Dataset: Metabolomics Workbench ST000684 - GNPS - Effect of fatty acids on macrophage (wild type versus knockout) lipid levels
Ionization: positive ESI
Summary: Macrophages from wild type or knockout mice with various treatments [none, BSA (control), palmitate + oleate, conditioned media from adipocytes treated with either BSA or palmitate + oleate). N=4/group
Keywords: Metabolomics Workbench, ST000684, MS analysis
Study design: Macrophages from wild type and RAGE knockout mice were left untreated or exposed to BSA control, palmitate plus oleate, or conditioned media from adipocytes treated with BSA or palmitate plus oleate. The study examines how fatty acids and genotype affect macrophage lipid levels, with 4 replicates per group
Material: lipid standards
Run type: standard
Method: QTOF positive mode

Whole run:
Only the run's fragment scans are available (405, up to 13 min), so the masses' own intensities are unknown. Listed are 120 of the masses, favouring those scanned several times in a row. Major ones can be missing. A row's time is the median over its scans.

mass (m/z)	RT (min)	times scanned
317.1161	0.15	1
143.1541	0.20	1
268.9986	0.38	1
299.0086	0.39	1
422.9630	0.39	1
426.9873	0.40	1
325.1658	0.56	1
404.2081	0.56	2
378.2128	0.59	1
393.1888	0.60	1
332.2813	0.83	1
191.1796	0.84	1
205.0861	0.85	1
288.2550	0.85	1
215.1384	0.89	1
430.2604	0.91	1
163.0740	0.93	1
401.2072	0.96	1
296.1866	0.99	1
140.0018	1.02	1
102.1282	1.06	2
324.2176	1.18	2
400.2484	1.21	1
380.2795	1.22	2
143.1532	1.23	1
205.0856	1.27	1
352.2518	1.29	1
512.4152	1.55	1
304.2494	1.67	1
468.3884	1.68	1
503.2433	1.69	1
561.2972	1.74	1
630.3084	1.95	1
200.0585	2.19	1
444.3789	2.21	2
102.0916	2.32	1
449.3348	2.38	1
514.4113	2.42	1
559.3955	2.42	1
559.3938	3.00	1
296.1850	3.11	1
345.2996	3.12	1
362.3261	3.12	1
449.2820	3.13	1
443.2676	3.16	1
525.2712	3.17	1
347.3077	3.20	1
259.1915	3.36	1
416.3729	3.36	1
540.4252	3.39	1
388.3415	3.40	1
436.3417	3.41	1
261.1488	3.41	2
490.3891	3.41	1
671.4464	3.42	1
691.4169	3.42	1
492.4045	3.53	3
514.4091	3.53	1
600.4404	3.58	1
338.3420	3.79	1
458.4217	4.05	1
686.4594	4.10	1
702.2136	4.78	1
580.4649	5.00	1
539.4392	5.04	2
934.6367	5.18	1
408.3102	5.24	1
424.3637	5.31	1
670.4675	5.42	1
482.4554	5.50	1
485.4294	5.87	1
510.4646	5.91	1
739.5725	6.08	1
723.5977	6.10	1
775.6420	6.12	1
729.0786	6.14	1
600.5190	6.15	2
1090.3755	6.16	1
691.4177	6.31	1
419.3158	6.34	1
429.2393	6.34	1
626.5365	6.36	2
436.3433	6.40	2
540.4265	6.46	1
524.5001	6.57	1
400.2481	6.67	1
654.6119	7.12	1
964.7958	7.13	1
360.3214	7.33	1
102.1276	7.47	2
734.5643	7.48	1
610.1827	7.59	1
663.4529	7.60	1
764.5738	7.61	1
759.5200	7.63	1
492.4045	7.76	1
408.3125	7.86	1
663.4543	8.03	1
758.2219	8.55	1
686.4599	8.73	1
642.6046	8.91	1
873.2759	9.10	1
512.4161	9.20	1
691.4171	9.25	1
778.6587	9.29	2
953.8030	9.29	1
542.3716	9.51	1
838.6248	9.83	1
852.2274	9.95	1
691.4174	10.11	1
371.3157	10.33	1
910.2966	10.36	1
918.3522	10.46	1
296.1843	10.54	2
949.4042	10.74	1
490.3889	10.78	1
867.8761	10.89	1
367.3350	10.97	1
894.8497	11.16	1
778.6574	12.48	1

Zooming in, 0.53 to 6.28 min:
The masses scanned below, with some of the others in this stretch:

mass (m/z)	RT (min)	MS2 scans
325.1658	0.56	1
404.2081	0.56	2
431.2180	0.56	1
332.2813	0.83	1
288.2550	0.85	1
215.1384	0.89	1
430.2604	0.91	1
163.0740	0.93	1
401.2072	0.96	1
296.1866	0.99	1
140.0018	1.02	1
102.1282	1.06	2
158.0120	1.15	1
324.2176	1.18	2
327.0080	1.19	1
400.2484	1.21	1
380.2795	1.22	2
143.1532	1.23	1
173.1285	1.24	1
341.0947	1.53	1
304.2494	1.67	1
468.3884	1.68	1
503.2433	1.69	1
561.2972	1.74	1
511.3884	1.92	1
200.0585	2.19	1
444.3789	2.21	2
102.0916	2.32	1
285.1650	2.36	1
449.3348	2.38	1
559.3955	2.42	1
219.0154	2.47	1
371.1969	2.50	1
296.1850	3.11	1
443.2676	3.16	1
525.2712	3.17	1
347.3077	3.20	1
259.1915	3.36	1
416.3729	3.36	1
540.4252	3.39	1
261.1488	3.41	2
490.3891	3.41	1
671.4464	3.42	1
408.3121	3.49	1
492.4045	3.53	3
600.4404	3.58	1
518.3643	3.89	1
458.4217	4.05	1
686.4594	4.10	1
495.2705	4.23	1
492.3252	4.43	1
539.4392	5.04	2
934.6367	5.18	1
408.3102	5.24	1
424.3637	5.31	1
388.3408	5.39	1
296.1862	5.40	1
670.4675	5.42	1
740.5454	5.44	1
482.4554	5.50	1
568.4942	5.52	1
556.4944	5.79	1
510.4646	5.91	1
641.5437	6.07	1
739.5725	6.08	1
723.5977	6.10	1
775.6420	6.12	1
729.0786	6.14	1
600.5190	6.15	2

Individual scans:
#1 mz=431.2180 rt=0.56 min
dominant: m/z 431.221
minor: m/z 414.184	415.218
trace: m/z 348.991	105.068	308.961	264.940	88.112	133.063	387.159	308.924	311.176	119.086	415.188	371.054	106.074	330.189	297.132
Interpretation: By mass alone: 119.086 C9H11+, 88.112 C5H14N+.

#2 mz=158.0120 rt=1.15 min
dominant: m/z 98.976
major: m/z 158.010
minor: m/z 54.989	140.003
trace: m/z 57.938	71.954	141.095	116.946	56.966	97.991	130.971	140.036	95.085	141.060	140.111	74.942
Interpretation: Likely inorganic or metal-containing ion.

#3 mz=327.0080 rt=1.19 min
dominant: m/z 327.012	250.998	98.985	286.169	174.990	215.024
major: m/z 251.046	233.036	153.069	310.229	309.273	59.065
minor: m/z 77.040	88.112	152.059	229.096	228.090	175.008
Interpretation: Likely formula C9H18Cl3O4P ([M+H]+, ion C9H19Cl3O4P+).

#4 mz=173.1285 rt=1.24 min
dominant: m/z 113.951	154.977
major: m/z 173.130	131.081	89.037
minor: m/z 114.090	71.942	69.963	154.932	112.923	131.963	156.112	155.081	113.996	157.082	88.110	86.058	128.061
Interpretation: Ion formula probably C8H17N2O2+. The call may need more than this one scan.

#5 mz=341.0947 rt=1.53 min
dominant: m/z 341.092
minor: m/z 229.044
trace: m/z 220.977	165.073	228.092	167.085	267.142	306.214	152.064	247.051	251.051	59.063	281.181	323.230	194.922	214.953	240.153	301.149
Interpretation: Likely formula C19H17O4P ([M+H]+, ion C19H18O4P+).

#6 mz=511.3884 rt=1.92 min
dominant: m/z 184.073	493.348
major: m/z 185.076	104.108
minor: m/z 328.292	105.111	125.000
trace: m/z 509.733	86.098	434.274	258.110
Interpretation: Likely formula C25H52NO6P ([M+NH4]+, ion C25H56N2O6P+). Likely class: Glycerophospholipids.
Assigned peaks: 184.073 = C5H15NO4P+ | 125.000 = C2H6O4P+ | 104.108 = C5H14NO+

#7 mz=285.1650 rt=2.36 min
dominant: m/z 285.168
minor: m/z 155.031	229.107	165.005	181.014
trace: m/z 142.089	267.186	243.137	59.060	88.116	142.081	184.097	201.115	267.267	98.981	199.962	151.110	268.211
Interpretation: By mass alone: 59.060 C2H7N2+.

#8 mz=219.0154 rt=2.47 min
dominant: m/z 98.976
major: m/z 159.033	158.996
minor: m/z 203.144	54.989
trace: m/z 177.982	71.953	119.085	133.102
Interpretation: Probably not a sample metabolite as such: calcium adduct ion, CaC4H9N3O5+.

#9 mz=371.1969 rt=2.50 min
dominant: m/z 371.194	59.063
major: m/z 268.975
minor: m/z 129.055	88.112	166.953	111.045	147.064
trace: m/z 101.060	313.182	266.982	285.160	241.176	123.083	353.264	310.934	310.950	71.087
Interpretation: By mass alone: 129.055 C6H9O3+, 111.045 C6H7O2+, 88.112 C5H14N+.

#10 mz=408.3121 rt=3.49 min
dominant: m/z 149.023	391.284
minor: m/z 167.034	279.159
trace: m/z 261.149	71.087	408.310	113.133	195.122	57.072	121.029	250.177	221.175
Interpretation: Likely formula C24H38O4 ([M+NH4]+, ion C24H42NO4+). Likely class: Benzene and substituted derivatives.
Assigned peaks: 408.310 = C24H42NO4+ precursor | 391.284 = C24H39O4+ (NH3 lost) | 279.159 = C16H23O4+ | 167.034 = C8H7O4+ | 149.023 = C8H5O3+

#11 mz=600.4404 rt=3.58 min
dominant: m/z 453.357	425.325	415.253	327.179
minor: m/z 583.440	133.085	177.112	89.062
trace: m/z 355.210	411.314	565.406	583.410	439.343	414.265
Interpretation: Formula candidates: C32H62N3O5S+, score 0.14.

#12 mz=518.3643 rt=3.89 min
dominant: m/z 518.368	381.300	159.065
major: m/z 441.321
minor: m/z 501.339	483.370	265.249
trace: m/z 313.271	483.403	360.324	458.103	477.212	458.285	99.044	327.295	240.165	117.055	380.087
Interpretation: Tentatively 2,3-diacetyloxypropyl 12-acetyloxyoctadecanoate, CCCCCCC(CCCCCCCCCCC(=O)OCC(COC(C)=O)OC(C)=O)OC(C)=O or a related isomer (C27H48O8, [M+NH4]+).
Candidates for C27H48O8 [M+NH4]+, with the chance of each: 2,3-diacetyloxypropyl 12-acetyloxyoctadecanoate, CCCCCCC(CCCCCCCCCCC(=O)OCC(COC(C)=O)OC(C)=O)OC(C)=O, p=0.39 | 1,3-diacetyloxypropan-2-yl 12-acetyloxyoctadecanoate, CCCCCCC(CCCCCCCCCCC(=O)OC(COC(C)=O)COC(C)=O)OC(C)=O, p=0.07 | 2,3-diacetyloxypropyl 10-acetyloxyoctadecanoate, CCCCCCCCC(CCCCCCCCC(=O)OCC(COC(C)=O)OC(C)=O)OC(C)=O, p=0.04 | not listed, p=0.50
Assigned peaks: 518.368 = C27H52NO8+ precursor | 501.339 = C27H49O8+ (NH3 lost) | 441.321 = C25H45O6+ (C2H7NO2 lost) | 381.300 = C23H41O4+ | 159.065 = C7H11O4+

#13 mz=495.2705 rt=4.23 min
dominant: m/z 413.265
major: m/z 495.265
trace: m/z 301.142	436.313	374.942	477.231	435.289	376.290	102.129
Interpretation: Formula candidates: C23H44O9P+, score 0.37.

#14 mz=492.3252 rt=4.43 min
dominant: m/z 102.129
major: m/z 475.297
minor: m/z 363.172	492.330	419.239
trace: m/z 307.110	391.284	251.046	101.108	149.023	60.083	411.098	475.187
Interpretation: Losses from the precursor: NH3 to 475.297. Formula candidates: C27H46N3O3S+, score 0.62; C30H42N3O3+, score 0.15. If C27H46N3O3S+: fragment formulas: 475.297 C27H43N2O3S+, 419.239 C23H35N2O3S+, 363.172 C19H27N2O3S+, 102.129 C6H16N+.

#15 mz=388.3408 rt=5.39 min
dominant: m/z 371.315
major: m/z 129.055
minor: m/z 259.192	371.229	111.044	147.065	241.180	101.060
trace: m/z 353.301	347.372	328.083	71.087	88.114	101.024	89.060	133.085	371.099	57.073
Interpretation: Likely Di(2-ethylhexyl) adipate, CCCCC(CC)COC(=O)CCCCC(=O)OCC(CC)CCCC (C22H42O4, [M+NH4]+). Likely class: Fatty Acyls.
Candidates for C22H42O4 [M+NH4]+, with the chance of each: Di(2-ethylhexyl) adipate, CCCCC(CC)COC(=O)CCCCC(=O)OCC(CC)CCCC, p=0.83 | Dioctyl adipate, CCCCCCCCOC(=O)CCCCC(=O)OCCCCCCCC, p=0.07 | not listed, p=0.10
Assigned peaks: 371.315 = C22H43O4+ (NH3 lost) | 259.192 = C14H27O4+ (piece *OC(=O)CCCCC(=O)OCC(CC)CCCC) | 147.065 = C6H11O4+ | 129.055 = C6H9O3+ | 111.044 = C6H7O2+ | 101.060 = C5H9O2+

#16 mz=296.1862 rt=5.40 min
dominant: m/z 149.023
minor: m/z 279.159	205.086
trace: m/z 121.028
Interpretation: Likely Dibutyl phthalate, CCCCOC(=O)c1ccccc1C(=O)OCCCC or a close isomer (C16H22O4, [M+NH4]+). Likely class: Benzene and substituted derivatives.
Candidates for C16H22O4 [M+NH4]+, with the chance of each: Dibutyl phthalate, CCCCOC(=O)c1ccccc1C(=O)OCCCC, p=0.45 | Diisobutyl phthalate, CC(C)COC(=O)c1ccccc1C(=O)OCC(C)C, p=0.03 | not listed, p=0.52
Assigned peaks: 279.159 = C16H23O4+ (NH3 lost) | 149.023 = C8H5O3+

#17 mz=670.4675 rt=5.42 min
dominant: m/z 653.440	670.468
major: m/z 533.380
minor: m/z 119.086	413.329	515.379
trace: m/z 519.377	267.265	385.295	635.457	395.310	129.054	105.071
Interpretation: Likely formula C40H60O7 ([M+NH4]+, ion C40H64NO7+).
Assigned peaks: 670.468 = C40H64NO7+ precursor | 653.440 = C40H61O7+ (NH3 lost) | 533.380 = C32H53O6+ | 119.086 = C9H11+

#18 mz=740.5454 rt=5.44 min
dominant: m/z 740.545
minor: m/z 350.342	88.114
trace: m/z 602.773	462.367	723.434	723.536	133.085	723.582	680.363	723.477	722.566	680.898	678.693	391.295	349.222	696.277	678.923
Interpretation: The ion is C38H79NO10P+. This scan alone may not settle the call.

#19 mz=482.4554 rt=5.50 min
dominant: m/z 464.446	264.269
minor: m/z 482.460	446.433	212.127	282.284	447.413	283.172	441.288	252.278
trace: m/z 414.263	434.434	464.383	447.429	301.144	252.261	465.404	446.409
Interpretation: Tentatively the lipid Cer 30:1;O2 (C30H59NO3, [M+H]+).
Assigned peaks: 482.460 = C30H60NO3+ precursor | 464.446 = C30H58NO2+ (H2O lost) | 446.433 = C30H56NO+ (2 H2O lost) | 434.434 = C29H56NO+ (CH4O2 lost) | 264.269 = C18H34N+

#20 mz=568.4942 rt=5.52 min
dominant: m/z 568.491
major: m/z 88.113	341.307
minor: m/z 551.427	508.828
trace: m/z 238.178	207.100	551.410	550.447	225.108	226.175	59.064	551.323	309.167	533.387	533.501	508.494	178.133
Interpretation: Ion formula probably C34H66NO5+.

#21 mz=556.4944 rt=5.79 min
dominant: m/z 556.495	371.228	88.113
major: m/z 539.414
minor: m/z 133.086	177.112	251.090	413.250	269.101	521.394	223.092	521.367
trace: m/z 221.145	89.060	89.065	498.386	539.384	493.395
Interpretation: By mass alone: 89.060 C4H9O2+, 88.113 C5H14N+.

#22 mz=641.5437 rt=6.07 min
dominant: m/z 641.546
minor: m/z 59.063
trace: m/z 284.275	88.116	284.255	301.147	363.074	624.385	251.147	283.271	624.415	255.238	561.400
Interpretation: Ion formula probably C37H73N2O6+. This ion alone may not settle the call.

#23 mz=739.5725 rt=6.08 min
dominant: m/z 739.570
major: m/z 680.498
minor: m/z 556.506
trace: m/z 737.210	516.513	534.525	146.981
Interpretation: Likely formula C40H81N2O6P ([M+Na]+, ion C40H81N2NaO6P+). Likely class: Sphingolipids.
Assigned peaks: 739.570 = C40H81N2NaO6P+ precursor | 680.498 = C37H72NNaO6P+ (C3H9N lost)

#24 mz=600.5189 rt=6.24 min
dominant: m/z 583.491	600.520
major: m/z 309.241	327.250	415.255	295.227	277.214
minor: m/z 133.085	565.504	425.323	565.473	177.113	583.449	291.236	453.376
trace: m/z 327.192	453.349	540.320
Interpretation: Ion formula probably C35H70NO6+.
Assigned peaks: 600.520 = C35H70NO6+ precursor | 583.491 = C35H67O6+ (NH3 lost) | 309.241 = C19H33O3+ | 295.227 = C18H31O3+

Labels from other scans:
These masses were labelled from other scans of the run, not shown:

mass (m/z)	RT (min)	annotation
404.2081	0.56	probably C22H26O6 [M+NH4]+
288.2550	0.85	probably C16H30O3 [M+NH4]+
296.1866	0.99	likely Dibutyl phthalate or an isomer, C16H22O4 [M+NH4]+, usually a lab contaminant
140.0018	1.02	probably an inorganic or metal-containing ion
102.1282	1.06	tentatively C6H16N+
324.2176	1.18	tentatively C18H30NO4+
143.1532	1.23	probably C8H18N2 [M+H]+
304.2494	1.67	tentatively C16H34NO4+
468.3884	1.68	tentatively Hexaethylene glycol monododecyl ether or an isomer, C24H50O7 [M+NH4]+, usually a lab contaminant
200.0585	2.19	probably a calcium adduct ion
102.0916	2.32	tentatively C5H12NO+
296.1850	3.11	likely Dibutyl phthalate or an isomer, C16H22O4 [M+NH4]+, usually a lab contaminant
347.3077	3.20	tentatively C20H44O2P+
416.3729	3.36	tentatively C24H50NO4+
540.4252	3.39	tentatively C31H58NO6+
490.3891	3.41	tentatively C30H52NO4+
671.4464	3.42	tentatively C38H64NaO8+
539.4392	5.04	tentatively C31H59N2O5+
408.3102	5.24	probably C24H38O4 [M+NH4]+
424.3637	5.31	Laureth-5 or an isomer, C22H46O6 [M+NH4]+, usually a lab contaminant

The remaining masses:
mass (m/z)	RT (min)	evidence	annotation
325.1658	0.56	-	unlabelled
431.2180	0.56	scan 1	unlabelled
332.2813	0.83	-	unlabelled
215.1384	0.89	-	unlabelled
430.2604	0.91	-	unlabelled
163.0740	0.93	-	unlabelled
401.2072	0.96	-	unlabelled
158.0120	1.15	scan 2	probably an inorganic or metal-containing ion
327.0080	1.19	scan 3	probably C9H18Cl3O4P [M+H]+
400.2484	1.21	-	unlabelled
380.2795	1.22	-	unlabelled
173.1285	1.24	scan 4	tentatively C8H17N2O2+
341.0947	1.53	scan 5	probably C19H17O4P [M+H]+
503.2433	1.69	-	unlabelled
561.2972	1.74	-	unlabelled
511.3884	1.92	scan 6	probably C25H52NO6P [M+NH4]+
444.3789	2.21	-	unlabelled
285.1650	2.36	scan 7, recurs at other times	unlabelled (perhaps background, or a peak's tail)
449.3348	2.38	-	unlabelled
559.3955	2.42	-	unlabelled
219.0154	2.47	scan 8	probably a calcium adduct ion
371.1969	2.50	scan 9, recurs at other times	unlabelled (perhaps background, or a peak's tail)
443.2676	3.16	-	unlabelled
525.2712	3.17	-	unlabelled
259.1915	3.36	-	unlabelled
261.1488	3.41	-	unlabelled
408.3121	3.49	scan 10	probably C24H38O4 [M+NH4]+
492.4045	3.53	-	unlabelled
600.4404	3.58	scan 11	unlabelled
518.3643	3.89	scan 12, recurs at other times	tentatively 2,3-diacetyloxypropyl 12-acetyloxyoctadecanoate or an isomer, C27H48O8 [M+NH4]+ (perhaps background, or a peak's tail)
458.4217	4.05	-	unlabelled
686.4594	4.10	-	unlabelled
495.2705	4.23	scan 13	unlabelled
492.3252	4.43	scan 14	unlabelled
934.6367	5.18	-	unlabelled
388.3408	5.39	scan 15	likely Di(2-ethylhexyl) adipate, C22H42O4 [M+NH4]+, usually a lab contaminant
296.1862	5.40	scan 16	likely Dibutyl phthalate or an isomer, C16H22O4 [M+NH4]+, usually a lab contaminant
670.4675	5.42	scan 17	probably C40H60O7 [M+NH4]+
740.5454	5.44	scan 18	probably C38H79NO10P+
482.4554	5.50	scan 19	tentatively Cer 30:1;O2, C30H59NO3 [M+H]+
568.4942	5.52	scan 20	tentatively C34H66NO5+
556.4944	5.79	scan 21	unlabelled
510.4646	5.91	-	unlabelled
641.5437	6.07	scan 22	tentatively C37H73N2O6+
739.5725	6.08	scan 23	probably C40H81N2O6P [M+Na]+
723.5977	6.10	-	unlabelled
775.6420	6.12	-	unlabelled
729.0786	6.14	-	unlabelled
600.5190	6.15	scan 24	tentatively C35H70NO6+